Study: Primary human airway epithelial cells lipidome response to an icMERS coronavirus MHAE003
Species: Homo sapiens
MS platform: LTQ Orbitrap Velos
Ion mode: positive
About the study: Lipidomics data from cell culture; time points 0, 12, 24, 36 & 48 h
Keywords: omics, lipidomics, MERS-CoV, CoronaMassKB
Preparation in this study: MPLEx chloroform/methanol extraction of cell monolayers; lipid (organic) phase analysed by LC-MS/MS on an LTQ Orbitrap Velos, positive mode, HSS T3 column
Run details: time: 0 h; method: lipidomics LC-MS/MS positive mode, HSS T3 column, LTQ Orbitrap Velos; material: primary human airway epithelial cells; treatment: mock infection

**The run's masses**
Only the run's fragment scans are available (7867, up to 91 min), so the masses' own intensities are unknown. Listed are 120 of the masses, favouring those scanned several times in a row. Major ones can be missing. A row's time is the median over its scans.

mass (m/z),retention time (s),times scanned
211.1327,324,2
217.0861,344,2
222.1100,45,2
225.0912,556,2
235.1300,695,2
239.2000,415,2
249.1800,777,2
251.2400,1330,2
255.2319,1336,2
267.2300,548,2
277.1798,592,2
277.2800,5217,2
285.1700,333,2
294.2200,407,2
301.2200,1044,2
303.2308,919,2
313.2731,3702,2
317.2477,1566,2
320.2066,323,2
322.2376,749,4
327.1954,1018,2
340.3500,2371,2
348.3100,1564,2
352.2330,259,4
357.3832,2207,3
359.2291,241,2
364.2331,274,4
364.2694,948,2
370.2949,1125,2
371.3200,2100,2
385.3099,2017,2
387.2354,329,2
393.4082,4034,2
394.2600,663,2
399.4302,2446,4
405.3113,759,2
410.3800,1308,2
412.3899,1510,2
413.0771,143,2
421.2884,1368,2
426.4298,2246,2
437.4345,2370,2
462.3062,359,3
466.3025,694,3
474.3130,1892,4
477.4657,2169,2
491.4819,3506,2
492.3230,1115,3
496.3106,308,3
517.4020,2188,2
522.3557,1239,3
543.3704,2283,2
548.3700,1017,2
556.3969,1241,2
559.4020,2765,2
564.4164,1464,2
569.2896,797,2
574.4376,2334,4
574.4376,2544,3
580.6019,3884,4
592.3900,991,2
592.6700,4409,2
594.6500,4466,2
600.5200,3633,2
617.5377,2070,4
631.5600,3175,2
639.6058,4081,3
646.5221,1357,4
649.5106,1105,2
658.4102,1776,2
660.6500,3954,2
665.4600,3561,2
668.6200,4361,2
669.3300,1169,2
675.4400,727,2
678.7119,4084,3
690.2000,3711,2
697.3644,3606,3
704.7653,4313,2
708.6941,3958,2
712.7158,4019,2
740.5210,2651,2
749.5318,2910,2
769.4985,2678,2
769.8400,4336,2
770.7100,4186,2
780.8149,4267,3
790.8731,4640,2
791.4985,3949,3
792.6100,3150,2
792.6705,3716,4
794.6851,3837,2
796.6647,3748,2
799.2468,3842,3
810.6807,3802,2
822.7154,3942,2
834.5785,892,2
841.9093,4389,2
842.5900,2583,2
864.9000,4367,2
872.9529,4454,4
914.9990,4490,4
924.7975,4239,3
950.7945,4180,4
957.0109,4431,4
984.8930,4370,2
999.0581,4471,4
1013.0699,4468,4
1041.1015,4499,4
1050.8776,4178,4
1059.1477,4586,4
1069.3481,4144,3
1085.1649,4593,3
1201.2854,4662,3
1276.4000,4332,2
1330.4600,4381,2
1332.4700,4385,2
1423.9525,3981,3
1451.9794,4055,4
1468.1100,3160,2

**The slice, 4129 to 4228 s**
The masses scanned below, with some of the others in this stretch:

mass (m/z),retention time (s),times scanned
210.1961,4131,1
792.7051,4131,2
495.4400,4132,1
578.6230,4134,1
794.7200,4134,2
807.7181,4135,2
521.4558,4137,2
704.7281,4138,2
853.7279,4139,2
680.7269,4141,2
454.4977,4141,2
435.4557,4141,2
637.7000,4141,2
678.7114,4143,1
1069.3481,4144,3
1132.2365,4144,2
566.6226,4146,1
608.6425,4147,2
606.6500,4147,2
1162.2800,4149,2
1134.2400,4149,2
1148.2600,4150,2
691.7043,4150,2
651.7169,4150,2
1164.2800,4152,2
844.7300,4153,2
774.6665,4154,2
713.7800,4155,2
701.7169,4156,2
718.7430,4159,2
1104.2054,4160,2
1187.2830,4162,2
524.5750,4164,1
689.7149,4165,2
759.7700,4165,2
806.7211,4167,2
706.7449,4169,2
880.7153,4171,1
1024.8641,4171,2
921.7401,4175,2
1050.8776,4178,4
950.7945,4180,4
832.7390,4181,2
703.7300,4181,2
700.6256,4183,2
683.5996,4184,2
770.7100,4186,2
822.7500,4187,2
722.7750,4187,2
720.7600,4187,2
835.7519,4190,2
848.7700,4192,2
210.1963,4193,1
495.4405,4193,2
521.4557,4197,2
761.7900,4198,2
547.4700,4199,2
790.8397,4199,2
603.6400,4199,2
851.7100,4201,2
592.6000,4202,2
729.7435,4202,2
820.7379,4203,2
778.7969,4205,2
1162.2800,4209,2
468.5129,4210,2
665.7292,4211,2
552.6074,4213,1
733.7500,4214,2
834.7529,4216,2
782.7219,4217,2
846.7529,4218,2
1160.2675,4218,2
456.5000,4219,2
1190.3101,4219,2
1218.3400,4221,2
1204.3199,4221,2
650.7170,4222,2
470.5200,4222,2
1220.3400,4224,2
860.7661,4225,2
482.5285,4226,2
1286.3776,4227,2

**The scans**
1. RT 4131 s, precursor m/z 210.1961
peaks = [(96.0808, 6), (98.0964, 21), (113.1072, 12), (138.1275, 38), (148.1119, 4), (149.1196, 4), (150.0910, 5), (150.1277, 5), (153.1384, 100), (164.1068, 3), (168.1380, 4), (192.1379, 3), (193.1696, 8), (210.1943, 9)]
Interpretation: Likely formula C12H23N3 ([M+H]+, ion C12H24N3+). (p = 0.85).
Fragment ions:
- 210.1943 C12H24N3+ precursor
- 193.1696 C12H21N2+
- 153.1384 C9H17N2+
- 150.1277 C10H16N+
- 138.1275 C9H16N+
- 113.1072 C6H13N2+
- 98.0964 C6H12N+
- 96.0808 C6H10N+

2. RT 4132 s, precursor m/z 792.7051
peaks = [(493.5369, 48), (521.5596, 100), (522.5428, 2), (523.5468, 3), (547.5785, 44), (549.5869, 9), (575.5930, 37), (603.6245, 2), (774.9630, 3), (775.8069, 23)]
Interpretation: Best ion formula, uncertain: C49H94NO6+.

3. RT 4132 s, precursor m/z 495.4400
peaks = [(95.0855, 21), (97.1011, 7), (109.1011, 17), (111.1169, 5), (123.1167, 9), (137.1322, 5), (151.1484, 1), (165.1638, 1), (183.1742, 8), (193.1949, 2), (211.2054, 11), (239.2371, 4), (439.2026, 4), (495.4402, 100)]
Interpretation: Best ion formula, uncertain: C31H59O4+.
Fragment ions:
- 495.4402 C31H59O4+ precursor
- 239.2371 C16H31O+
- 211.2054 C14H27O+
- 193.1949 C14H25+
- 183.1742 C12H23O+
- 165.1638 C12H21+
- 151.1484 C11H19+
- 137.1322 C10H17+
- 123.1167 C9H15+
- 111.1169 C8H15+
- 109.1011 C8H13+
- 97.1011 C7H13+
- 95.0855 C7H11+

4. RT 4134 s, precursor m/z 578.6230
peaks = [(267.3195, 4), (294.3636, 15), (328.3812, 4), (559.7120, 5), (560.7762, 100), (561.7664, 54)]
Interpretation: Best ion formula, uncertain: C39H80NO+. This scan alone may not settle the call.

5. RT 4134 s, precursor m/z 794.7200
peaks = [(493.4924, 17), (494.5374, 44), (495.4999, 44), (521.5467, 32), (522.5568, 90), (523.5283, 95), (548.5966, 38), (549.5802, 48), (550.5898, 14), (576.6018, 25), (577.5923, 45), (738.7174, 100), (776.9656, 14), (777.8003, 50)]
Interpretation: Best ion formula, uncertain: C49H96NO6+. This scan alone may not settle the call.

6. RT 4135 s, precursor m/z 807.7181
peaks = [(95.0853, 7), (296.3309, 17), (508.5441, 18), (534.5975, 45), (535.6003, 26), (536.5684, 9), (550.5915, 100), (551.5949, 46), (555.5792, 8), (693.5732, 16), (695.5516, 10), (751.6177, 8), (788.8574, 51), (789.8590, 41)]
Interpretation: Best ion formula, uncertain: C49H95N2O6+. This ion alone may not settle the call. (p = 0.81).
Fragment ions:
- 693.5732 C41H77N2O6+
- 555.5792 C35H75N2O2+
- 550.5915 C37H76NO+
- 534.5975 C37H76N+
- 508.5441 C34H70NO+
- 296.3309 C20H42N+
- 95.0853 C7H11+

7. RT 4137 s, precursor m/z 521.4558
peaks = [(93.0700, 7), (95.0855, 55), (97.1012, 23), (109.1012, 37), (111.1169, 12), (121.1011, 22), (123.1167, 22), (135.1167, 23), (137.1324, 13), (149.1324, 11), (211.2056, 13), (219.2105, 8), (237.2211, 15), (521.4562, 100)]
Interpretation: Likely formula C33H62O5 ([M+H-H2O]+, ion C33H61O4+). (p = 0.95). Likely class: Glycerolipids.
Fragment ions:
- 521.4562 C33H61O4+ precursor
- 237.2211 C16H29O+
- 219.2105 C16H27+
- 211.2056 C14H27O+
- 149.1324 C11H17+
- 137.1324 C10H17+
- 135.1167 C10H15+
- 123.1167 C9H15+
- 121.1011 C9H13+
- 111.1169 C8H15+
- 109.1012 C8H13+
- 97.1012 C7H13+
- 95.0855 C7H11+
- 93.0700 C7H9+

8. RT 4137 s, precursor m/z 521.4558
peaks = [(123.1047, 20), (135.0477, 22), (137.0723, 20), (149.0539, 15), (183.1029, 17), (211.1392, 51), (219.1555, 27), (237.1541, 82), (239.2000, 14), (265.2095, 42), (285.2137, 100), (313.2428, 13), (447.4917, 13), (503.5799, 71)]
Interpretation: The ion is C33H61O4+. This scan alone may not settle the call.

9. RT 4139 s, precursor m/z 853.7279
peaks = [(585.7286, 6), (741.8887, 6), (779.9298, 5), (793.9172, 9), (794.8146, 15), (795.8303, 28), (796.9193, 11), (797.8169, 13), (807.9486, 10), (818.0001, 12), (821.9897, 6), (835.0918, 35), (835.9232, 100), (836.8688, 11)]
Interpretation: Best ion formula, uncertain: C55H97O6+. This scan alone may not settle the call.

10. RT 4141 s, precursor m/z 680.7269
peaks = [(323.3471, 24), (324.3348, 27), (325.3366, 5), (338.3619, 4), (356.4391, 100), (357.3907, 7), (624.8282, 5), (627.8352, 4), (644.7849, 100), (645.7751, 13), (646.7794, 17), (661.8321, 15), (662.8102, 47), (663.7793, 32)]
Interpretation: Likely inorganic or metal-containing ion. This scan alone may not settle the call. (p = 0.78)

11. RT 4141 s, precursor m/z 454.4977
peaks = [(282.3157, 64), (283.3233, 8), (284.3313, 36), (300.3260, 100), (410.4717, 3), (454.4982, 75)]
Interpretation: Likely formula C30H64NO ([M]+, ion C30H64NO+). (p = 0.78).
Fragment ions:
- 454.4982 C30H64NO+ precursor
- 300.3260 C19H42NO+
- 284.3313 C19H42N+
- 282.3157 C19H40N+

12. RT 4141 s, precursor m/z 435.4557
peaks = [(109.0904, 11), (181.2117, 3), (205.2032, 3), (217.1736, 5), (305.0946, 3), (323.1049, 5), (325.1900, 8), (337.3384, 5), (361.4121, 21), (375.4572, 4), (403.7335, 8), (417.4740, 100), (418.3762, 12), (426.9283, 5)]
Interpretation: The ion is C30H59O+. This scan alone may not settle the call. Some main peaks are unassigned, so the spectrum may be mixed.

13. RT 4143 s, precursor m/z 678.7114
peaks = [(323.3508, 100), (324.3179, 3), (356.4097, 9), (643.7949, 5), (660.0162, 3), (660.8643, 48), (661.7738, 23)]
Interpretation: Best ion formula, uncertain: C45H92NO2+. This scan alone may not settle the call. Some main peaks are unassigned, so the spectrum may be mixed.

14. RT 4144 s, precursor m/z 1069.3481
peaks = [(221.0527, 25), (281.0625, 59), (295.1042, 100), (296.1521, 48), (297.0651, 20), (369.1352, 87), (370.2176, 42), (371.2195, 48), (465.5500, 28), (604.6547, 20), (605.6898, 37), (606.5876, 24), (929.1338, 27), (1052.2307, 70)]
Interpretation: Likely siloxane background ion. This scan alone may not settle the call. (p = 0.93)

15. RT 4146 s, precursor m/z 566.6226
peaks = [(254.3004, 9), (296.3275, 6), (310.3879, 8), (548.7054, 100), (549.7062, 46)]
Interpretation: Likely inorganic or metal-containing ion. (p = 0.80)

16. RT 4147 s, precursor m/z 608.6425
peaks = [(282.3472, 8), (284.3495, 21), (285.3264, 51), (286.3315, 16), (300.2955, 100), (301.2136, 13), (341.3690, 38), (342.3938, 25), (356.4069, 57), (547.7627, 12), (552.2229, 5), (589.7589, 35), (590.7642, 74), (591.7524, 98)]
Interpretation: Likely inorganic or metal-containing ion. This scan alone may not settle the call. (p = 0.64)

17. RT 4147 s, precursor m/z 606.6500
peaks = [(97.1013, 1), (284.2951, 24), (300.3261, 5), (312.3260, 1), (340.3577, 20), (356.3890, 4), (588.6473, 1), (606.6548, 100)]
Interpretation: Best ion formula, uncertain: C41H84NO+. (p = 0.67).
Fragment ions:
- 606.6548 C41H84NO+ precursor
- 356.3890 C23H50NO+
- 340.3577 C22H46NO+
- 312.3260 C20H42NO+
- 300.3261 C19H42NO+
- 284.2951 C18H38NO+
Ranked candidates for C41H83NO [M+H]+:
- CCCCCCCCCCCCCCCCCCCCCC(=O)NCCCCCCCCCCCCCCCCCCC (in silico) (0.07)
- CCCCCCCCCCCCCCCCCCCCCCCNC(=O)CCCCCCCCCCCCCCCCC (in silico) (0.05)
- something else (0.88)

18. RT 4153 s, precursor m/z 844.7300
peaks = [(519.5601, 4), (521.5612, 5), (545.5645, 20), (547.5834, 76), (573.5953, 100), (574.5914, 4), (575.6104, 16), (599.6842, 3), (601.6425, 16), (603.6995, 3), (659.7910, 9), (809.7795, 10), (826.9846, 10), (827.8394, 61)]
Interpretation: Best ion formula, uncertain: C53H98NO6+.
Fragment ions:
- 575.6104 C40H79O+
- 573.5953 C40H77O+
- 547.5834 C38H75O+
- 545.5645 C38H73O+

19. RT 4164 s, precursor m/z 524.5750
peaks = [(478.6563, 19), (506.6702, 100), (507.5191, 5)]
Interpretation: Best ion formula, uncertain: C35H74NO+.

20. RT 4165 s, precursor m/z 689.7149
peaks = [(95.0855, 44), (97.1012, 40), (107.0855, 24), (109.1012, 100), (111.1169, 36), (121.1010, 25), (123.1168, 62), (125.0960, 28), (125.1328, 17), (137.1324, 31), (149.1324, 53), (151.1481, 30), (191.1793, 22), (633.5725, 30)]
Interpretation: Formula candidates: C47H93O2+ 0.59. The first would be C47H92O2 as [M+H]+. If C47H93O2+: assigned product ions: 191.1793 C14H23+, 151.1481 C11H19+, 149.1324 C11H17+, 137.1324 C10H17+, 125.1328 C9H17+, 125.0960 C8H13O+, 123.1168 C9H15+, 121.1010 C9H13+, 111.1169 C8H15+, 109.1012 C8H13+, 107.0855 C8H11+, 97.1012 C7H13+, 95.0855 C7H11+. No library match.

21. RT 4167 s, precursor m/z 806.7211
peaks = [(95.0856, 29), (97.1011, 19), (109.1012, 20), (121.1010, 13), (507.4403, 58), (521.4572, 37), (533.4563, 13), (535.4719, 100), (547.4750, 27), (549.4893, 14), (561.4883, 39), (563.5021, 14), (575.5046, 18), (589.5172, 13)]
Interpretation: Level 3: TG 47:2 | C50H92O6 | [M+NH4]+.
Fragment ions:
- 589.5172 C38H69O4+
- 575.5046 C37H67O4+
- 563.5021 C36H67O4+
- 561.4883 C36H65O4+
- 549.4893 C35H65O4+
- 547.4750 C35H63O4+
- 535.4719 C34H63O4+
- 533.4563 C34H61O4+
- 521.4572 C33H61O4+
- 507.4403 C32H59O4+
- 121.1010 C9H13+
- 109.1012 C8H13+
- 97.1011 C7H13+
- 95.0856 C7H11+

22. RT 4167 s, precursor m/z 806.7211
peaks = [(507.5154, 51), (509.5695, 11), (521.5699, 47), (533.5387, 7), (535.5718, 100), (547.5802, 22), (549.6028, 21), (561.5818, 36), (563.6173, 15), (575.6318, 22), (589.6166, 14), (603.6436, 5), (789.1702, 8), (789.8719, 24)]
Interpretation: The ion is C50H96NO6+. (p = 0.97). Likely class: Glycerolipids. This scan alone may not settle the call.
Fragment ions:
- 603.6436 C42H83O+
- 547.5802 C38H75O+
- 507.5154 C34H67O2+

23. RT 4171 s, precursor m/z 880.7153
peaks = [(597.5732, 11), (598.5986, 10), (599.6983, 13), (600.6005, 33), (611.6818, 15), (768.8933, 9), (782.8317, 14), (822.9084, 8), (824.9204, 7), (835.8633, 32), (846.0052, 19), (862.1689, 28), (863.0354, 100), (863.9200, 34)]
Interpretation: Best ion formula, uncertain: C52H99NO7P+.

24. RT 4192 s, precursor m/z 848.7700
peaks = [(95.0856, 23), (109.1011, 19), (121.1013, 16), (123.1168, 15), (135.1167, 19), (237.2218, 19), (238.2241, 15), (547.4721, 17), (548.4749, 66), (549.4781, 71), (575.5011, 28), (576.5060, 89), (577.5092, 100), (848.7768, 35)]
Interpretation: The ion is C53H102NO6+. (p = 0.98). Likely class: Glycerolipids.
Fragment ions:
- 848.7768 C53H102NO6+ precursor
- 577.5092 C36H67NO4+•
- 575.5011 C37H67O4+
- 549.4781 C34H63NO4+•
- 547.4721 C35H63O4+
- 237.2218 C16H29O+
- 135.1167 C10H15+
- 123.1168 C9H15+
- 121.1013 C9H13+
- 109.1011 C8H13+
- 95.0856 C7H11+

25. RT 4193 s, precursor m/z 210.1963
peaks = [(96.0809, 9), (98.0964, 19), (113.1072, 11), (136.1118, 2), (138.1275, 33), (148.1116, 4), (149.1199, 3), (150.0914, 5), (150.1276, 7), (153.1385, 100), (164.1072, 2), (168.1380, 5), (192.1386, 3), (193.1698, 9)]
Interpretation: Likely formula C12H23N3 ([M+H]+, ion C12H24N3+). (p = 0.85).
Fragment ions:
- 193.1698 C12H21N2+
- 153.1385 C9H17N2+
- 150.1276 C10H16N+
- 138.1275 C9H16N+
- 113.1072 C6H13N2+
- 98.0964 C6H12N+
- 96.0809 C6H10N+

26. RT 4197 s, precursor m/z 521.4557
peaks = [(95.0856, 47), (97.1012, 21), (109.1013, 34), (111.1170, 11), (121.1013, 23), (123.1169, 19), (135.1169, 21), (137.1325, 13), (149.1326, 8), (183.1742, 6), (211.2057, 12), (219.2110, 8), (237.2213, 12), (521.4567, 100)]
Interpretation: The ion is C33H61O4+. (p = 1.00). Likely class: Glycerolipids.
Fragment ions:
- 521.4567 C33H61O4+ precursor
- 237.2213 C16H29O+
- 219.2110 C16H27+
- 211.2057 C14H27O+
- 183.1742 C12H23O+
- 149.1326 C11H17+
- 137.1325 C10H17+
- 135.1169 C10H15+
- 123.1169 C9H15+
- 121.1013 C9H13+
- 111.1170 C8H15+
- 109.1013 C8H13+
- 97.1012 C7H13+
- 95.0856 C7H11+

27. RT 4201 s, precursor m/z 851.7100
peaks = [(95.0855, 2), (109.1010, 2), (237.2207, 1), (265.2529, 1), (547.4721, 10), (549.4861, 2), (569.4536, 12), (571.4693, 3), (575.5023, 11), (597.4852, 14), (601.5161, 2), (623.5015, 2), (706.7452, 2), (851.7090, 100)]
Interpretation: Likely formula C53H96O6 ([M+Na]+, ion C53H96NaO6+). (p = 0.96). Likely class: Glycerolipids.
Fragment ions:
- 851.7090 C53H96NaO6+ precursor
- 623.5015 C39H68NaO4+
- 265.2529 C18H33O+
- 237.2207 C16H29O+
- 109.1010 C8H13+
- 95.0855 C7H11+

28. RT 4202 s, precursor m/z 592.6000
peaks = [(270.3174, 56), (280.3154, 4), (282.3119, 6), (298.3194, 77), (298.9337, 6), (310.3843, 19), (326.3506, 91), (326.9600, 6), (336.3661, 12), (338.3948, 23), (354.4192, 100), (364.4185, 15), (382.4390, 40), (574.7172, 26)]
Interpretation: Best ion formula, uncertain: C39H78NO2+. This scan alone may not settle the call.

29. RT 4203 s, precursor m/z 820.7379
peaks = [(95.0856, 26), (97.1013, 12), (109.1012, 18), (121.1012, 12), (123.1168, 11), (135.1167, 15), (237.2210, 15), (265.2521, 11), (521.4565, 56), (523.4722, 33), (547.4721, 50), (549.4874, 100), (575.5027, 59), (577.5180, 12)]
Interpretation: Level 3: TG 48:2 | C51H94O6 | [M+NH4]+.
Fragment ions:
- 577.5180 C37H69O4+
- 575.5027 C37H67O4+
- 549.4874 C35H65O4+
- 547.4721 C35H63O4+
- 523.4722 C33H63O4+
- 521.4565 C33H61O4+
- 265.2521 C18H33O+
- 237.2210 C16H29O+
- 135.1167 C10H15+
- 123.1168 C9H15+
- 121.1012 C9H13+
- 109.1012 C8H13+
- 97.1013 C7H13+
- 95.0856 C7H11+

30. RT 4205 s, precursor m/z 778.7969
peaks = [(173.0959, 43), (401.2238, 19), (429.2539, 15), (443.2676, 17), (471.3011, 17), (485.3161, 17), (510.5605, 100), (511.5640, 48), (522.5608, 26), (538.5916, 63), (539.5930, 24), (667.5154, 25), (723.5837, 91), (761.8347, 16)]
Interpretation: Formula: undetermined. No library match.

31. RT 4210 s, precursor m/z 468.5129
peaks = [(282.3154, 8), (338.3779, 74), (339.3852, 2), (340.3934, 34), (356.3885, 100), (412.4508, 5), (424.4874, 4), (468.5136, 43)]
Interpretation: The ion is C31H66NO+. (p = 0.97).
Fragment ions:
- 468.5136 C31H66NO+ precursor
- 412.4508 C27H58NO+
- 356.3885 C23H50NO+
- 340.3934 C23H50N+
- 338.3779 C23H48N+
- 282.3154 C19H40N+

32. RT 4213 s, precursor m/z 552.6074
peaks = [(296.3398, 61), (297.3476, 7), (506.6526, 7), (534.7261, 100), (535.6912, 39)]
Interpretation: Likely inorganic or metal-containing ion. (p = 0.80)

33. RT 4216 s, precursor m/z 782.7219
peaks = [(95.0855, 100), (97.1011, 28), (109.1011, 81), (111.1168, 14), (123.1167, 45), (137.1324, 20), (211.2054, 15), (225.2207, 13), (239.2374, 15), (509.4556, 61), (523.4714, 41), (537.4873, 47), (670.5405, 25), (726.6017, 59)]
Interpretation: [M+NH4]+ of TG 45:0, C48H92O6 (rule-based lipid annotation).
Fragment ions:
- 537.4873 C34H65O4+
- 523.4714 C33H63O4+
- 509.4556 C32H61O4+
- 239.2374 C16H31O+
- 225.2207 C15H29O+
- 211.2054 C14H27O+
- 137.1324 C10H17+
- 123.1167 C9H15+
- 111.1168 C8H15+
- 109.1011 C8H13+
- 97.1011 C7H13+
- 95.0855 C7H11+

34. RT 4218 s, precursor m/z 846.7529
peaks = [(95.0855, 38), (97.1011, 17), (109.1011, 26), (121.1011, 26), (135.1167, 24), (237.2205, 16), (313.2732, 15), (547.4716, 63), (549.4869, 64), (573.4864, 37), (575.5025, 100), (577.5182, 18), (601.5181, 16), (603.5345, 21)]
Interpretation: Level 3: TG 50:3 | C53H96O6 | [M+NH4]+.
Fragment ions:
- 603.5345 C39H71O4+
- 601.5181 C39H69O4+
- 577.5182 C37H69O4+
- 575.5025 C37H67O4+
- 573.4864 C37H65O4+
- 549.4869 C35H65O4+
- 547.4716 C35H63O4+
- 313.2732 C19H37O3+
- 237.2205 C16H29O+
- 135.1167 C10H15+
- 121.1011 C9H13+
- 109.1011 C8H13+
- 97.1011 C7H13+
- 95.0855 C7H11+

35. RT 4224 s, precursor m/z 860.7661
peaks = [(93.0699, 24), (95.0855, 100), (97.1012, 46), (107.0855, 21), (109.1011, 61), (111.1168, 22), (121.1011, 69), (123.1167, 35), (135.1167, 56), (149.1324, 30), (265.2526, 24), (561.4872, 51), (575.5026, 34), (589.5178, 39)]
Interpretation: Level 3: TG 51:3 | C54H98O6 | [M+NH4]+. Sum composition; the individual chains are not resolved.
Fragment ions:
- 589.5178 C38H69O4+
- 575.5026 C37H67O4+
- 561.4872 C36H65O4+
- 265.2526 C18H33O+
- 149.1324 C11H17+
- 135.1167 C10H15+
- 123.1167 C9H15+
- 121.1011 C9H13+
- 111.1168 C8H15+
- 109.1011 C8H13+
- 107.0855 C8H11+
- 97.1012 C7H13+
- 95.0855 C7H11+
- 93.0699 C7H9+

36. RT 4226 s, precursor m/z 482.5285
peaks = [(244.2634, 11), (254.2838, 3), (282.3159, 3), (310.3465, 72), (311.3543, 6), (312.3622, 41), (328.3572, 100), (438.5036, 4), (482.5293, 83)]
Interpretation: The ion is C32H68NO+. (p = 0.98). Likely class: Organonitrogen compounds.
Fragment ions:
- 482.5293 C32H68NO+ precursor
- 328.3572 C21H46NO+
- 312.3622 C21H46N+
- 310.3465 C21H44N+
- 244.2634 C15H34NO+

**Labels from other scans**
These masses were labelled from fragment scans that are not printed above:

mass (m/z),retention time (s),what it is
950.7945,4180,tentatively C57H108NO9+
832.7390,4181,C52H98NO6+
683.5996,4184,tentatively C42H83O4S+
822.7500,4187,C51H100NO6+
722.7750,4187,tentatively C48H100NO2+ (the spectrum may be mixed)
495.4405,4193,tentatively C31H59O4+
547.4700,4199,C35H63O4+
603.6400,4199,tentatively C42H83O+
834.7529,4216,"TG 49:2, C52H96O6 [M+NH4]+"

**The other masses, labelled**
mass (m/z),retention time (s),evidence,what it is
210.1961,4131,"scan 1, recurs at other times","probably C12H23N3 [M+H]+ (perhaps background, or a peak's tail)"
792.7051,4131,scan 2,tentatively C49H94NO6+
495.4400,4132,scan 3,tentatively C31H59O4+
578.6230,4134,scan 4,tentatively C39H80NO+
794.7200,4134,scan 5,tentatively C49H96NO6+
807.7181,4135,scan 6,tentatively C49H95N2O6+
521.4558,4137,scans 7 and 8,probably C33H62O5 [M+H-H2O]+
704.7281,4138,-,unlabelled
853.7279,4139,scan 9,tentatively C55H97O6+
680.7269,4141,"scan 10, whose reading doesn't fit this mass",unlabelled
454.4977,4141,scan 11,probably C30H64NO [M]+
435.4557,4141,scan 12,probably C30H59O+ (the spectrum may be mixed)
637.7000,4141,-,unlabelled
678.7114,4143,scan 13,tentatively C45H92NO2+ (the spectrum may be mixed)
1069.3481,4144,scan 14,probably a siloxane background ion
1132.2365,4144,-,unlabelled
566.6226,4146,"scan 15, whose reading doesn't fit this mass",unlabelled
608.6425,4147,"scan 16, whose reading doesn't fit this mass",unlabelled
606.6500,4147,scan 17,tentatively C41H84NO+
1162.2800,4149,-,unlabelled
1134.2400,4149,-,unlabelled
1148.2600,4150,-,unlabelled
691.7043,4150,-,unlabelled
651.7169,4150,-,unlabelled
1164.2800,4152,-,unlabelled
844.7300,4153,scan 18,tentatively C53H98NO6+
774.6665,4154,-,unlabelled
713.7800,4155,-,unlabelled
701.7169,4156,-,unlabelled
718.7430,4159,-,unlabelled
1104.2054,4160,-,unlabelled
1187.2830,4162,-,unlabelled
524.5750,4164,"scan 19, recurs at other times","tentatively C35H74NO+ (perhaps background, or a peak's tail)"
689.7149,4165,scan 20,unlabelled
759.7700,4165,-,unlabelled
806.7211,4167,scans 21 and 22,"TG 47:2, C50H92O6 [M+NH4]+"
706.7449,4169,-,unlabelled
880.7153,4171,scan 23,tentatively C52H99NO7P+
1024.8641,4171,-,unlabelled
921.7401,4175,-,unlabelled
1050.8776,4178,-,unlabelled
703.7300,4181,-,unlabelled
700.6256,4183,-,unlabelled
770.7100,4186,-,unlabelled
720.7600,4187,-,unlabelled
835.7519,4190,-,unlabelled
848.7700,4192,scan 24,C53H102NO6+
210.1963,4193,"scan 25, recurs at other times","probably C12H23N3 [M+H]+ (perhaps background, or a peak's tail)"
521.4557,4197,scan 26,C33H61O4+
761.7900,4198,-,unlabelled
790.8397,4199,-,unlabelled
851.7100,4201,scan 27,probably C53H96O6 [M+Na]+
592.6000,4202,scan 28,tentatively C39H78NO2+
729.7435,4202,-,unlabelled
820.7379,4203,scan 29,"TG 48:2, C51H94O6 [M+NH4]+"
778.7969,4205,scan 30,unlabelled
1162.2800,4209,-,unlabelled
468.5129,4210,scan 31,C31H66NO+
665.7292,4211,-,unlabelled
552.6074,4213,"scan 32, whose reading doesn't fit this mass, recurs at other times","unlabelled (perhaps background, or a peak's tail)"
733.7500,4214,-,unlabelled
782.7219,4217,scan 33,"TG 45:0, C48H92O6 [M+NH4]+"
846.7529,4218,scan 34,"TG 50:3, C53H96O6 [M+NH4]+"
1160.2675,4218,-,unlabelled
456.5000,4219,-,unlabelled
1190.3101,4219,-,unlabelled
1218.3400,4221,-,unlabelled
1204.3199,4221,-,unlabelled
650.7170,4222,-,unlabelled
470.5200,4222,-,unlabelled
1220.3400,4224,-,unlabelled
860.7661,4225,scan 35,"TG 51:3, C54H98O6 [M+NH4]+"
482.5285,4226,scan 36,C32H68NO+
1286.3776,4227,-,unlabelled